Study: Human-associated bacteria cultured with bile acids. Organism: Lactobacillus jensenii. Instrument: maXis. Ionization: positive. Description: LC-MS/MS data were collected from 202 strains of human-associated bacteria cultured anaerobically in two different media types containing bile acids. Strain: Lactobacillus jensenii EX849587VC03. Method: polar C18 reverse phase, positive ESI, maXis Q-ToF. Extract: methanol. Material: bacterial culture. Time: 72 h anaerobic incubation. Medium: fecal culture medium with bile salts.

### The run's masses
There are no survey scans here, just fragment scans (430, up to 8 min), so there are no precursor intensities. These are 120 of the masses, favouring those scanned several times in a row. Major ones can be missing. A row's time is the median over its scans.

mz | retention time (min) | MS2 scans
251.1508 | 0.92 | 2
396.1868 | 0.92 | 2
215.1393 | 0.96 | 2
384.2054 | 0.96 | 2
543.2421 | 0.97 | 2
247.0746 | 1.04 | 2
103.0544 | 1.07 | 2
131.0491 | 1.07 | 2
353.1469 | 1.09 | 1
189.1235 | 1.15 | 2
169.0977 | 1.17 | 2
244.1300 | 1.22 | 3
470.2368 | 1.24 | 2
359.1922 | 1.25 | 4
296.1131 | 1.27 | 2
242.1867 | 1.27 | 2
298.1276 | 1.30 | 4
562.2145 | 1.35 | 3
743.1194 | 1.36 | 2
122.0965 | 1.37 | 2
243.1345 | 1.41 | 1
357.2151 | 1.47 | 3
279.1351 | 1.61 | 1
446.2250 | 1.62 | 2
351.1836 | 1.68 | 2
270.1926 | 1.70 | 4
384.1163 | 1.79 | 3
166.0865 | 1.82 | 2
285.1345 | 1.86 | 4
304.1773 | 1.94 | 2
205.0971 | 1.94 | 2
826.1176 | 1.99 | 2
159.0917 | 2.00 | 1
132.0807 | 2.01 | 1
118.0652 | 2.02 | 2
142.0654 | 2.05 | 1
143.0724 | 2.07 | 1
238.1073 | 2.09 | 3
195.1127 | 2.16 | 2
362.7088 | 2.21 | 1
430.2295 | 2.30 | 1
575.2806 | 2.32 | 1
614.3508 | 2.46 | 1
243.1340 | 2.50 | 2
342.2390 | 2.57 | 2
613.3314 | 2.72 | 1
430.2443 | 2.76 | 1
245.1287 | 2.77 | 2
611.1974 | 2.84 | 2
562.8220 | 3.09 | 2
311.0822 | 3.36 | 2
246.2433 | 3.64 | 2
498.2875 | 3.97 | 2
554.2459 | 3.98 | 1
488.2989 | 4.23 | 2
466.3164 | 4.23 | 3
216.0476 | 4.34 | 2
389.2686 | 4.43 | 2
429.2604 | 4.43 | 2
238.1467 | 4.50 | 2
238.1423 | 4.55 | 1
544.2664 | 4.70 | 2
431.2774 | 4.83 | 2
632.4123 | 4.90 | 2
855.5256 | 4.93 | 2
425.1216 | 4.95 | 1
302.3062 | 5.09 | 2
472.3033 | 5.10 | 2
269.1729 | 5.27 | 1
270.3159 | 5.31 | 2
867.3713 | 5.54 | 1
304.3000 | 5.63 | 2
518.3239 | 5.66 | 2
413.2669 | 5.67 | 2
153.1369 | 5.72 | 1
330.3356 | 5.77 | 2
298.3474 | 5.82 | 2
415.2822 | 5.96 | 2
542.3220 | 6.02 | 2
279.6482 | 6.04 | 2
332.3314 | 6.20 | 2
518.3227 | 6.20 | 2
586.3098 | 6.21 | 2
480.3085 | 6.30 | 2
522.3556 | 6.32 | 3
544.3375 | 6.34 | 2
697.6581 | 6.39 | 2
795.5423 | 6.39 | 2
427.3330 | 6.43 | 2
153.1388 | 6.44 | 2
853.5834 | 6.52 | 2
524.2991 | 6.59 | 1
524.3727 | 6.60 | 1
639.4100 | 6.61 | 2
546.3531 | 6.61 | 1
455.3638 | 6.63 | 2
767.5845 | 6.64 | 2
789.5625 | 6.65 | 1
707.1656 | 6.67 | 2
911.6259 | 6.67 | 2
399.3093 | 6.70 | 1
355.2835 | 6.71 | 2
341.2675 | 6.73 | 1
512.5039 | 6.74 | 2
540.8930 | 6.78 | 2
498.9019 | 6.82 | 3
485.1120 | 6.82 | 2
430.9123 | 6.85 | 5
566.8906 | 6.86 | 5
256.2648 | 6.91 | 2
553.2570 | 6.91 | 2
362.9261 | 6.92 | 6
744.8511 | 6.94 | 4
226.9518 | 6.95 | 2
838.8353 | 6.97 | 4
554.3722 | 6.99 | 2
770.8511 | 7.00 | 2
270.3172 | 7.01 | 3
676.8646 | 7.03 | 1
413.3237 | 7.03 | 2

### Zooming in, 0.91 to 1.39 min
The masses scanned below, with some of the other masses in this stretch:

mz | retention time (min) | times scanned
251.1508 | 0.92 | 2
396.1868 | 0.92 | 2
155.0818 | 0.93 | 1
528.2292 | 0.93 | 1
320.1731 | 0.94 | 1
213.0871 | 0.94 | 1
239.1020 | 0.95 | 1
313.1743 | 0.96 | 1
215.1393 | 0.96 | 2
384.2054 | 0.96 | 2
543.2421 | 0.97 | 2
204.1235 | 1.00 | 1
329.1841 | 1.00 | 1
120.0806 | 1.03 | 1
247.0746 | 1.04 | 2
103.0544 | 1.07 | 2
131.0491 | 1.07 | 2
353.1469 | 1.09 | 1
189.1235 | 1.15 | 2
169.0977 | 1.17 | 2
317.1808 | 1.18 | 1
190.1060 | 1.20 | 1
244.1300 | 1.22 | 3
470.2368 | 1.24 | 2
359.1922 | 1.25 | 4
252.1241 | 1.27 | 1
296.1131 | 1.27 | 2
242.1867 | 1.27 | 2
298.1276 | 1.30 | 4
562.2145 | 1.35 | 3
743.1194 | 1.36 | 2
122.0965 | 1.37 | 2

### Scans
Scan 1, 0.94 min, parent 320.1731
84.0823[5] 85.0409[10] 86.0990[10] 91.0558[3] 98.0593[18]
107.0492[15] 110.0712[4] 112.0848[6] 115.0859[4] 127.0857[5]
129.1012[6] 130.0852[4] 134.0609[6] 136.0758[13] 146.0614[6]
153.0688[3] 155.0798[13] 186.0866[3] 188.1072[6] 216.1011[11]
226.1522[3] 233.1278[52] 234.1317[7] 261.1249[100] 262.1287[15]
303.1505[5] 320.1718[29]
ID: Tentatively N=C(N)NCCCC1NC(=O)C(Cc2ccc(O)cc2)NC1=O or a related isomer (C15H21N5O3, [M+H]+).
Fragment ions: 320.1718 = C15H22N5O3+ (precursor) | 261.1249 = C14H17N2O3+ | 233.1278 = C13H17N2O2+ | 216.1011 = C13H14NO2+ | 188.1072 = C12H14NO+ | 155.0798 = C5H9N5O+• | 136.0758 = C8H10NO+ | 134.0609 = C8H8NO+ | 127.0857 = C6H11N2O+ | 107.0492 = C7H7O+ | 98.0593 = C5H8NO+

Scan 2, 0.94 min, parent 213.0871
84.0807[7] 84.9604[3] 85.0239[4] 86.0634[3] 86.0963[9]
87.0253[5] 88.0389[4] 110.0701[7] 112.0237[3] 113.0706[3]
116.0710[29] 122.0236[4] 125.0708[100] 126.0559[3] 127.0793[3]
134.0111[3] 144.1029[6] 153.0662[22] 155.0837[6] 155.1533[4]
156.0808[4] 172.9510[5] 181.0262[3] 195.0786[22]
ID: C9H13N2O4+; most likely C9H12N2O4 as [M+H]+. No structure assigned. Class: Carboxylic acids and derivatives.
Fragment ions: 153.0662 = C7H9N2O2+ | 125.0708 = C6H9N2O+ | 116.0710 = C5H10NO2+ | 84.0807 = C5H10N+
Ranked candidates for C9H12N2O4 [M+H]+: O=C(O)CC1NC(=O)C2CCCN2C1=O, p=0.14 | CC(=O)C1NC(=O)C2(O)CCCN2C1=O (in silico), p=0.03 | other, p=0.83

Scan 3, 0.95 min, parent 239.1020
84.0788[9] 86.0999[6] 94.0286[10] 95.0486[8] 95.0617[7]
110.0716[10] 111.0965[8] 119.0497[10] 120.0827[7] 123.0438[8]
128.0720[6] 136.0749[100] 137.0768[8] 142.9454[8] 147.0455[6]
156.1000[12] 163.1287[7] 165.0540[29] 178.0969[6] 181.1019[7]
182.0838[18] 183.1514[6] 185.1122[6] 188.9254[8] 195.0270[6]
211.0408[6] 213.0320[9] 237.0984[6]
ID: [M+H]+ of C11H14N2O4; probably Gly-Tyr, NCC(=O)NC(Cc1ccc(O)cc1)C(=O)O or a near isomer. Class: Carboxylic acids and derivatives.
Fragment ions: 165.0540 = C9H9O3+ | 136.0749 = C8H10NO+ | 123.0438 = C7H7O2+ | 119.0497 = C8H7O+ | 95.0486 = C6H7O+ | 94.0286 = C5H4NO+
Ranked candidates for C11H14N2O4 [M+H]+: Gly-Tyr, NCC(=O)NC(Cc1ccc(O)cc1)C(=O)O, p=0.36 | 3-(4-hydroxyphenyl)-2-(methylcarbamoylamino)propanoic acid, CNC(=O)NC(Cc1ccc(O)cc1)C(=O)O, p=0.05 | other, p=0.59

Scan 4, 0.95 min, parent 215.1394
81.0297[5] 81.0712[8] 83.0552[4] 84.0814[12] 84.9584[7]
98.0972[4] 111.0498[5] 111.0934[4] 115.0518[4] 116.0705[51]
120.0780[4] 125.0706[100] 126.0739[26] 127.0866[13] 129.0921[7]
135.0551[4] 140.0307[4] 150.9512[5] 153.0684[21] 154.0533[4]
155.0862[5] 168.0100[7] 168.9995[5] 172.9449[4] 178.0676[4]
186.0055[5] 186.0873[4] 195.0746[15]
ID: C10H19N2O3+; most likely C10H18N2O3 as [M+H]+. No structure assigned.
Fragment ions: 135.0551 = C7H7N2O+ | 127.0866 = C6H11N2O+ | 125.0706 = C6H9N2O+ | 116.0705 = C5H10NO2+ | 98.0972 = C6H12N+ | 84.0814 = C5H10N+

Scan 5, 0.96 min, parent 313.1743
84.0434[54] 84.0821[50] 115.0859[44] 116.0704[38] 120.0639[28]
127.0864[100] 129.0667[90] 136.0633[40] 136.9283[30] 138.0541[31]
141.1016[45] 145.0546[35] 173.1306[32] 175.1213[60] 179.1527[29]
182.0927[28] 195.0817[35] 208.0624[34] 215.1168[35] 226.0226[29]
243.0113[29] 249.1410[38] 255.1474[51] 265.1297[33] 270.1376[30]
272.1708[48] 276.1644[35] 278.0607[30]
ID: Small ions: 116.0704 C5H10NO2+, 115.0859 C5H11N2O+.

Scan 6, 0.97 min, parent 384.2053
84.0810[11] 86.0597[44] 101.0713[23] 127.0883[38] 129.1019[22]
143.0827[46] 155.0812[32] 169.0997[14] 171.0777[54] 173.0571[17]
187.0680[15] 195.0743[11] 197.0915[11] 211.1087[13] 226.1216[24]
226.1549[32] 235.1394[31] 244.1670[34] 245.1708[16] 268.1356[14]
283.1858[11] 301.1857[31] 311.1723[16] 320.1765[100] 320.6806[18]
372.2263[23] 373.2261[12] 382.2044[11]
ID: Small ions: 101.0713 C4H9N2O+, 86.0597 C4H8NO+, 84.0810 C5H10N+.

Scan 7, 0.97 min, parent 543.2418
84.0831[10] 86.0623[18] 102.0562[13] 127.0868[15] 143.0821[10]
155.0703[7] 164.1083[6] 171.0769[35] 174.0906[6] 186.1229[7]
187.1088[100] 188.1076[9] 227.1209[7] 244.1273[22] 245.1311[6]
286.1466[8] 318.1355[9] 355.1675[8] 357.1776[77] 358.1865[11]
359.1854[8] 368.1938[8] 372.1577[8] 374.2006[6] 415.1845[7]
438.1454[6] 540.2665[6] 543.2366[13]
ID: C22H35N6O10+; most likely C22H34N6O10 as [M+H]+. No structure assigned. A better scan would help confirm this.
Fragment ions: 543.2366 = C22H35N6O10+ (precursor) | 368.1938 = C16H26N5O5+ | 244.1273 = C8H16N6O3+• | 188.1076 = C12H14NO+ | 187.1088 = C8H15N2O3+ | 186.1229 = C8H16N3O2+ | 174.0906 = C11H12NO+ | 171.0769 = C7H11N2O3+ | 155.0703 = C8H11O3+ | 143.0821 = C6H11N2O2+ | 127.0868 = C6H11N2O+

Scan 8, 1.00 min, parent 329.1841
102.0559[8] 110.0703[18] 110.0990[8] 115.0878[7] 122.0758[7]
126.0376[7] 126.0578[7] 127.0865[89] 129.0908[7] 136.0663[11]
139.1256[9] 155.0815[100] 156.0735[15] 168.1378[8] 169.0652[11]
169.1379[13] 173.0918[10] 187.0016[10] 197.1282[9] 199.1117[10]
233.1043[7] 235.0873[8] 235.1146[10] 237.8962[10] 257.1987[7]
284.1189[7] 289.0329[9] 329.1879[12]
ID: Best ion formula, uncertain: C14H25N4O5+. A better scan would help confirm this.
Fragment ions: 197.1282 = C10H17N2O2+ | 173.0918 = C7H13N2O3+ | 169.0652 = C12H9O+ | 168.1378 = C10H18NO+ | 155.0815 = C7H11N2O2+ | 127.0865 = C6H11N2O+ | 110.0703 = C5H8N3+ | 102.0559 = C4H8NO2+

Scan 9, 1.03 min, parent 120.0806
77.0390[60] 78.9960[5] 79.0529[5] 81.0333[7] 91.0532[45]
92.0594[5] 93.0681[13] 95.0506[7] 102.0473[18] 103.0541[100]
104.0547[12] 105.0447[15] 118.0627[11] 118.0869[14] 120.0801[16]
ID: Composition C8H10N+; not identified further. A better scan would help confirm this.
Fragment ions: 120.0801 = C8H10N+ (precursor) | 103.0541 = C8H7+ | 102.0473 = C8H6+• | 77.0390 = C6H5+

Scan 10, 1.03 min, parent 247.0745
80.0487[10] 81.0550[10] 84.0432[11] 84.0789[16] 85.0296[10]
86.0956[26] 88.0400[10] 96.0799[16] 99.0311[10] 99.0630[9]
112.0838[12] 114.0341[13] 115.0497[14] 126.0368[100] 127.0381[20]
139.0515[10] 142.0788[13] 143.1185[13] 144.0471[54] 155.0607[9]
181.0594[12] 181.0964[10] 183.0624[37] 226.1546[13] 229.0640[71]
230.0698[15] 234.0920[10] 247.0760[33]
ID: Best ion formula, uncertain: C9H15N2O4S+.
Fragment ions: 247.0760 = C9H15N2O4S+ (precursor) | 229.0640 = C9H13N2O3S+ | 181.0964 = C9H13N2O2+ | 144.0471 = C6H10NOS+ | 143.1185 = C7H15N2O+ | 126.0368 = C6H8NS+ | 115.0497 = C4H7N2O2+ | 96.0799 = C6H10N+ | 88.0400 = C3H6NO2+ | 86.0956 = C5H12N+ | 80.0487 = C5H6N+
Ranked candidates for C9H14N2O4S [M+H]+: CC(=O)C(O)CC1C2NC(=O)NC2CS1=O (in silico), p=0.16 | other, p=0.84

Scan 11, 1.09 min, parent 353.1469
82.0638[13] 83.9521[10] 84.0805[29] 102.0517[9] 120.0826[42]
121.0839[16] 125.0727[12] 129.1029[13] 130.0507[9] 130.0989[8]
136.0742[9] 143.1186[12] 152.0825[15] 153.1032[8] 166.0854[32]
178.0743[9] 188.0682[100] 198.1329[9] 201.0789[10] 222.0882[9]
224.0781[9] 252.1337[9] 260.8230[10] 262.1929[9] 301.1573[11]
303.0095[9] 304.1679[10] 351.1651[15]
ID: Likely Phenylalanine, NC(Cc1ccccc1)C(=O)O (C9H11NO2, [2M+Na]+). Another ion of the same compound would help confirm this.
Fragment ions: 222.0882 = C13H13NNaO+ | 188.0682 = C9H11NNaO2+ | 166.0854 = C9H12NO2+ | 153.1032 = C8H13N2O+ | 152.0825 = C9H12O2+• | 143.1186 = C7H15N2O+ | 136.0742 = C6H11NNaO+ | 130.0507 = C5H8NO3+ | 129.1029 = C6H13N2O+ | 84.0805 = C5H10N+

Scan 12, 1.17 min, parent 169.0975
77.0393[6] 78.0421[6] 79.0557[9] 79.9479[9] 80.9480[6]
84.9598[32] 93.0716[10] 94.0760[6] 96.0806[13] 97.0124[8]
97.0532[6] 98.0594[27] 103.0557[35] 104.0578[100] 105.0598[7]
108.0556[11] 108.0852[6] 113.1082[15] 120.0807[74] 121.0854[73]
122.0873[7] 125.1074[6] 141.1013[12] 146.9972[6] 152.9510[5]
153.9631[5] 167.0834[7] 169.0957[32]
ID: Best ion formula, uncertain: C8H13N2O2+.

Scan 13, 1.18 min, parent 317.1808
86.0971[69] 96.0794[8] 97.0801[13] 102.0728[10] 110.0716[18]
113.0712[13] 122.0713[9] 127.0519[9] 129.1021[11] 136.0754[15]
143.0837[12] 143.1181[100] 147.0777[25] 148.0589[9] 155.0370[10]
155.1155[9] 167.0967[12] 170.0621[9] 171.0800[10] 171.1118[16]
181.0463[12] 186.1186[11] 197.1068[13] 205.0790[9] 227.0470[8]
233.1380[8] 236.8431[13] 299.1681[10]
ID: C13H25N4O5+; most likely C13H24N4O5 as [M+H]+. No structure assigned. A better scan would help confirm this.
Fragment ions: 233.1380 = C11H21O5+ | 171.1118 = C8H15N2O2+ | 143.1181 = C7H15N2O+ | 136.0754 = C8H10NO+ | 129.1021 = C6H13N2O+ | 122.0713 = C6H8N3+ | 113.0712 = C5H9N2O+ | 110.0716 = C5H8N3+ | 86.0971 = C5H12N+
Ranked candidates for C13H24N4O5 [M+H]+: Gly-Leu-Gln, CC(C)CC(NC(=O)CN)C(=O)NC(CCC(N)=O)C(=O)O, p=0.12 | Gly-Ile-Gln, CCC(C)C(NC(=O)CN)C(=O)NC(CCC(N)=O)C(=O)O, p=0.09 | other, p=0.79

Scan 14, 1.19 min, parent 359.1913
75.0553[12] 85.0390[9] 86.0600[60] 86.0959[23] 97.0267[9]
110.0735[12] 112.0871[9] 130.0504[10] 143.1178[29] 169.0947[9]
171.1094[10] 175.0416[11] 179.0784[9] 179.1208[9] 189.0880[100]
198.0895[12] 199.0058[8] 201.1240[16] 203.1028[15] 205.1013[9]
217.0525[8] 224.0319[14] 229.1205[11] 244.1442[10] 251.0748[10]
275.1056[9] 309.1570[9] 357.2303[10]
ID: C15H27N4O6+; most likely C15H26N4O6 as [M+H]+. No structure assigned. A better scan would help confirm this.
Fragment ions: 309.1570 = C14H21N4O4+ | 244.1442 = C14H18N3O+ | 229.1205 = C13H15N3O+• | 203.1028 = C8H15N2O4+ | 201.1240 = C9H17N2O3+ | 198.0895 = C10H14O4+• | 189.0880 = C7H13N2O4+ | 143.1178 = C7H15N2O+ | 130.0504 = C5H8NO3+ | 112.0871 = C5H10N3+ | 86.0959 = C5H12N+ | 86.0600 = C4H8NO+ | 85.0390 = C3H5N2O+ | 75.0553 = C2H7N2O+
Ranked candidates for C15H26N4O6 [M+H]+: CC(C)CC(NC(=O)CN)C(=O)N1CC(O)CC1C(=O)NCC(=O)O (in silico), p=0.08 | CCC(C)C(NC(=O)CN)C(=O)N1CC(O)CC1C(=O)NCC(=O)O (in silico), p=0.03 | other, p=0.89

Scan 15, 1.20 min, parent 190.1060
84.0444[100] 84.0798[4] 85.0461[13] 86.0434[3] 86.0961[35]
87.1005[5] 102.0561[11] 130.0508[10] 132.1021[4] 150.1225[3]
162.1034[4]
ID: Small ions: 130.0508 C5H8NO3+, 86.0961 C5H12N+, 84.0444 C4H6NO+. Often a marker: 86.0961 (leucine or isoleucine immonium), 84.0444 (glutamate or glutamine fragment); isomers are possible.

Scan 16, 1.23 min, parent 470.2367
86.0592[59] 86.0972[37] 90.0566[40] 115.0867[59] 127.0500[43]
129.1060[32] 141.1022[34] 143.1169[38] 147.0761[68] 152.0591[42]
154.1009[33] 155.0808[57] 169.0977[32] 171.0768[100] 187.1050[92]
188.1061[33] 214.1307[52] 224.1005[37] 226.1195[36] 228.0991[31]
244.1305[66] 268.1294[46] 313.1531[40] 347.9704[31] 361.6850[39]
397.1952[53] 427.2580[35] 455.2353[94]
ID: Small ions: 147.0761 C5H11N2O3+, 127.0500 C5H7N2O2+, 115.0867 C5H11N2O+, 86.0972 C5H12N+, 86.0592 C4H8NO+. Often a marker: 86.0972 (leucine or isoleucine immonium); isomers are possible.

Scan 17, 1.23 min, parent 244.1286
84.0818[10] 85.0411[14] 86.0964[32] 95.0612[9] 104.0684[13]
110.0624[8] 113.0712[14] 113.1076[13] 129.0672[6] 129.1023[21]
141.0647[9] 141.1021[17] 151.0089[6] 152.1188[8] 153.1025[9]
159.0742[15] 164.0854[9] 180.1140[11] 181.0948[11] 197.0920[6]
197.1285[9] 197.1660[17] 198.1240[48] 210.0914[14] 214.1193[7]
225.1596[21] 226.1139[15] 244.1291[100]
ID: Best ion formula, uncertain: C10H18N3O4+.

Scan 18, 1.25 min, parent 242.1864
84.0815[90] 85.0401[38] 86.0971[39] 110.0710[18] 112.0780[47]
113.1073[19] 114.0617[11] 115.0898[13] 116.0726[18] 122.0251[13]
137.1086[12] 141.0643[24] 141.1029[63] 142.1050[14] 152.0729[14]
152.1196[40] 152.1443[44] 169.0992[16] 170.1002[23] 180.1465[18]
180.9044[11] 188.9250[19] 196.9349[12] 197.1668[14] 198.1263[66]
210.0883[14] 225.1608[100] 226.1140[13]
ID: Best ion formula, uncertain: C12H24N3O2+.
Fragment ions: 225.1608 = C12H21N2O2+ | 152.1443 = C10H18N+ | 141.1029 = C7H13N2O+ | 113.1073 = C6H13N2+ | 110.0710 = C5H8N3+ | 86.0971 = C5H12N+ | 85.0401 = C3H5N2O+ | 84.0815 = C5H10N+

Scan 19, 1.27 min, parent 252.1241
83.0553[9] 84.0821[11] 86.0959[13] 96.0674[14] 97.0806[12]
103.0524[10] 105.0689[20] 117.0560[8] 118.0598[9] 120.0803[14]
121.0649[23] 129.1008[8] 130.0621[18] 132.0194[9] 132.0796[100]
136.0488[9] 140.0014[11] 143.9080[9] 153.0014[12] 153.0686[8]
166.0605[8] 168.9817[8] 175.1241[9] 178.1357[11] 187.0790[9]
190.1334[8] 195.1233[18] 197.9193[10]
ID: Composition C13H18NO4+; not identified further. A better scan would help confirm this.

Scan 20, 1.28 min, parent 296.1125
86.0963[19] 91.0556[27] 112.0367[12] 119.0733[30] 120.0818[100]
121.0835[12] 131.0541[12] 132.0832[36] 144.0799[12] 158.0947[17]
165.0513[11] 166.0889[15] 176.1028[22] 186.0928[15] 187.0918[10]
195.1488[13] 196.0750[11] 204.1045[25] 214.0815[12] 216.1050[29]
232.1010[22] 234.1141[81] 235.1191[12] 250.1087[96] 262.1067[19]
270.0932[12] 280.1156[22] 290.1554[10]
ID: Composition C14H18NO6+; not identified further. A better scan would help confirm this.

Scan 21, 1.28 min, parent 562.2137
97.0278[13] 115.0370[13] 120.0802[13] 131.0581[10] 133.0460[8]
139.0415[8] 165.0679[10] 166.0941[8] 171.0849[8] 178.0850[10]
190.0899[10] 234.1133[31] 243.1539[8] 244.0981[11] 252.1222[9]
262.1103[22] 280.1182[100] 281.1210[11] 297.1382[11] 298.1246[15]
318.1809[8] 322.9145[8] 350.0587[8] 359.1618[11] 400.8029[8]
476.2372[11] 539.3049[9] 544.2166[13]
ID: Best ion formula, uncertain: C24H36NO14+. A better scan would help confirm this.
Fragment ions: 280.1182 = C14H18NO5+ | 252.1222 = C13H18NO4+ | 244.0981 = C14H14NO3+ | 234.1133 = C13H16NO3+ | 120.0802 = C8H10N+ | 97.0278 = C5H5O2+

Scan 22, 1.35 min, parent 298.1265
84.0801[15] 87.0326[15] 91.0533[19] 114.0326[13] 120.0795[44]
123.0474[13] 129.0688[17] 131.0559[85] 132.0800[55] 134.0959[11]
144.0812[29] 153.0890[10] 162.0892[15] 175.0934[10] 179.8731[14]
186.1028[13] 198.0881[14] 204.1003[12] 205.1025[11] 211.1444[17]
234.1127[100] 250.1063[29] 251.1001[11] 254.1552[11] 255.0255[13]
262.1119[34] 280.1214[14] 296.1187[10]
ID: Best ion formula, uncertain: C14H20NO6+. A better scan would help confirm this.

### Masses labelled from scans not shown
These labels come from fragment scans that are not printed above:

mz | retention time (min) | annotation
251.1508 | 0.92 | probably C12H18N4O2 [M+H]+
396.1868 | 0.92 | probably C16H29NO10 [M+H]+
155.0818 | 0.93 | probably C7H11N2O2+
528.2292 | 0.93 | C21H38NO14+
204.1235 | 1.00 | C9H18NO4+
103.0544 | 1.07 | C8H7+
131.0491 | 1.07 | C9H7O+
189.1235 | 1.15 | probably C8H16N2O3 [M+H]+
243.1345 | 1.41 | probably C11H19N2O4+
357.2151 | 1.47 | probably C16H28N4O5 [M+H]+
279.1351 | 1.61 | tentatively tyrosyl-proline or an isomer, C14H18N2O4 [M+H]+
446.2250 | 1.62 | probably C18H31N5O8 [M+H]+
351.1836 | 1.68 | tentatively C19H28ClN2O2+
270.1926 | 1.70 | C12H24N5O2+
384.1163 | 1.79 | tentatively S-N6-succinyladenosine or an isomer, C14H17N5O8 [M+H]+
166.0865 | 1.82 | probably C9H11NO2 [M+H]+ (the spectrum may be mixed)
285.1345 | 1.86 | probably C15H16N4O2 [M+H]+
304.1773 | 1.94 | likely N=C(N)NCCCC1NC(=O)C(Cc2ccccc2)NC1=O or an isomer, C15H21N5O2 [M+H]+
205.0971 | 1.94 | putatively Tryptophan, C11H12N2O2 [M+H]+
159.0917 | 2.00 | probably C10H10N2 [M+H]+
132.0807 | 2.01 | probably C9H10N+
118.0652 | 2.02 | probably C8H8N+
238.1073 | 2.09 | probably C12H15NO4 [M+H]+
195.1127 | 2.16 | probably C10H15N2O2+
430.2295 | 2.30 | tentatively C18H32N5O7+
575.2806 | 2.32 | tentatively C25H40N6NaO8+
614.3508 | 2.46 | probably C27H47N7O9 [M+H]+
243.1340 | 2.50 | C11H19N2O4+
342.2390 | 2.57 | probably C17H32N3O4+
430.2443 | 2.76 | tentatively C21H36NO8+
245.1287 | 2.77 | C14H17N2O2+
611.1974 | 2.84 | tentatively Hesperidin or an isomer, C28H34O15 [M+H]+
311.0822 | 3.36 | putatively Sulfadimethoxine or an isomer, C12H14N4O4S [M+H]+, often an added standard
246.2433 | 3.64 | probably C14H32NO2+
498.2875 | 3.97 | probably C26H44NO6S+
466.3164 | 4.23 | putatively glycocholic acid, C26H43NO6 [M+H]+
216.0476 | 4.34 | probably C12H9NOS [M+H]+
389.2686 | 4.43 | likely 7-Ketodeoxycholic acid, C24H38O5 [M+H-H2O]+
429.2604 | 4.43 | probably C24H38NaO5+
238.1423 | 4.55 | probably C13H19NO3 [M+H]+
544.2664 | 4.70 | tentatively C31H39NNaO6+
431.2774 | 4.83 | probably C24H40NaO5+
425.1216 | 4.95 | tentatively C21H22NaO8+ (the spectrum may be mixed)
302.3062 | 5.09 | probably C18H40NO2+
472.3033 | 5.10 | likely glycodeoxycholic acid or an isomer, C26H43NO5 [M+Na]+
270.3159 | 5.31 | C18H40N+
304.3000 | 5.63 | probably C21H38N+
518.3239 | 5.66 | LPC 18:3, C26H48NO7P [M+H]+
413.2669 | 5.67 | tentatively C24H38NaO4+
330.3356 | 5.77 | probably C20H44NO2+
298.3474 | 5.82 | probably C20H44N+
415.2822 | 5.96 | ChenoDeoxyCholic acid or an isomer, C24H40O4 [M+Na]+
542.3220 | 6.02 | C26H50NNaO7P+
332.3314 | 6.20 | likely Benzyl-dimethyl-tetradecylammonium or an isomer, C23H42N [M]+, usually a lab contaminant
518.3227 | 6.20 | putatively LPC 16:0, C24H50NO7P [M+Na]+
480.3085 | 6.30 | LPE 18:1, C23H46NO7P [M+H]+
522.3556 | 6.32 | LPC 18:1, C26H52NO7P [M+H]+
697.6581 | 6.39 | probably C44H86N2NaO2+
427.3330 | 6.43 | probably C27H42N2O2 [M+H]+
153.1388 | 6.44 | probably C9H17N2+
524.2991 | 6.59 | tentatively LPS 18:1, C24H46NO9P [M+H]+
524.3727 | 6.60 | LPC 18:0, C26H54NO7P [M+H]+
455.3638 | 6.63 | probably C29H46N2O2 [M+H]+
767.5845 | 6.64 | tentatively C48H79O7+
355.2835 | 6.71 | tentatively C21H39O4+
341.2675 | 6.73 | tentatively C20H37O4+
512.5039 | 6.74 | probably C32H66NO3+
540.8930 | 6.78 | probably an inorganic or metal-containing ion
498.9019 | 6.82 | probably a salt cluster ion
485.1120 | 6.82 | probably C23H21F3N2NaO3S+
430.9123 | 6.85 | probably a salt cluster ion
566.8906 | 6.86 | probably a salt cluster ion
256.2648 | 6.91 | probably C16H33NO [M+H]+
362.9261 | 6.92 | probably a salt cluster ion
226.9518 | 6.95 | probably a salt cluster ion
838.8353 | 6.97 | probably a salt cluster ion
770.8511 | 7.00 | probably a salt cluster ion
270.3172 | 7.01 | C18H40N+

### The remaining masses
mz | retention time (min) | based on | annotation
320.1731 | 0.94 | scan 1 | tentatively N=C(N)NCCCC1NC(=O)C(Cc2ccc(O)cc2)NC1=O or an isomer, C15H21N5O3 [M+H]+
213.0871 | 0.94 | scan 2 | probably C9H12N2O4 [M+H]+
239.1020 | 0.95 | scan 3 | likely Gly-Tyr or an isomer, C11H14N2O4 [M+H]+
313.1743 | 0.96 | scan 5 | unknown
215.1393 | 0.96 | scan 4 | probably C10H18N2O3 [M+H]+
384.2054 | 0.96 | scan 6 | unknown
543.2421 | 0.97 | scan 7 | probably C22H34N6O10 [M+H]+
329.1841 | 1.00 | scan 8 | tentatively C14H25N4O5+
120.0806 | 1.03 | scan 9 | probably C8H10N+
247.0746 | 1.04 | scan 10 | tentatively C9H15N2O4S+
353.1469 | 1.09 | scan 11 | likely Phenylalanine, C9H11NO2 [2M+Na]+
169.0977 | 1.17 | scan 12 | tentatively C8H13N2O2+
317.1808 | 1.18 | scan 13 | probably C13H24N4O5 [M+H]+
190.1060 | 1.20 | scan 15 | unknown
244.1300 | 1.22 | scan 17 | tentatively C10H18N3O4+
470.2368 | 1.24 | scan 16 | unknown
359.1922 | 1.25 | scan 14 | probably C15H26N4O6 [M+H]+
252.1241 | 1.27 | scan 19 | probably C13H18NO4+
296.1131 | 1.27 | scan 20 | probably C14H18NO6+
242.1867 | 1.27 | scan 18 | tentatively C12H24N3O2+
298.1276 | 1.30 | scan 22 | tentatively C14H20NO6+
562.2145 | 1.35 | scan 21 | tentatively C24H36NO14+
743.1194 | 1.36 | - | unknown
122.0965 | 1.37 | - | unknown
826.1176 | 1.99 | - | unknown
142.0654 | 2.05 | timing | probably [M+H-NH3]+ of the molecule that gives 159.0917 (C10H10N2)
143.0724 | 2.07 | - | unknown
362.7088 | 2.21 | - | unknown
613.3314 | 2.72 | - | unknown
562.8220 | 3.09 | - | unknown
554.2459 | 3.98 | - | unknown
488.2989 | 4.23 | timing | probably [M+Na]+ of the molecule that gives 466.3164 (putatively glycocholic acid)
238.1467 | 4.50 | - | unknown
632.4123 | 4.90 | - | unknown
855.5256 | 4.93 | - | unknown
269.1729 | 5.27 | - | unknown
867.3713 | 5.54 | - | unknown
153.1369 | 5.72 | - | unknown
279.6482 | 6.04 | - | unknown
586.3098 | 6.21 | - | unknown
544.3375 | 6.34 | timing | probably [M+Na]+ of the molecule that gives 522.3556 (LPC 18:1)
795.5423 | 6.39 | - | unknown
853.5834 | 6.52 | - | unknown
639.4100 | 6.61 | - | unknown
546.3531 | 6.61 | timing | probably [M+Na]+ of the molecule that gives 524.3727 (LPC 18:0)
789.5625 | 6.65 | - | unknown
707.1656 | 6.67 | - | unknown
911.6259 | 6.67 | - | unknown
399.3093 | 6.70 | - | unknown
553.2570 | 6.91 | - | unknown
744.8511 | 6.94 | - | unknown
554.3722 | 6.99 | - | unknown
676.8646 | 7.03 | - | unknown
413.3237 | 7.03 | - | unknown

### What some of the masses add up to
- At 2.00 min, 2 masses probably come from one molecule, C10H10N2: 159.0917 [M+H]+ and 142.0654 [M+H-NH3]+.
- At 4.23 min, 2 masses probably come from one molecule, putatively glycocholic acid (C26H43NO6): 466.3164 [M+H]+ and 488.2989 [M+Na]+.
- At 6.32 min, 2 masses probably come from one molecule, LPC 18:1 (C26H52NO7P): 522.3556 [M+H]+ and 544.3375 [M+Na]+.
- At 6.60 min, 2 masses probably come from one molecule, LPC 18:0 (C26H54NO7P): 524.3727 [M+H]+ and 546.3531 [M+Na]+.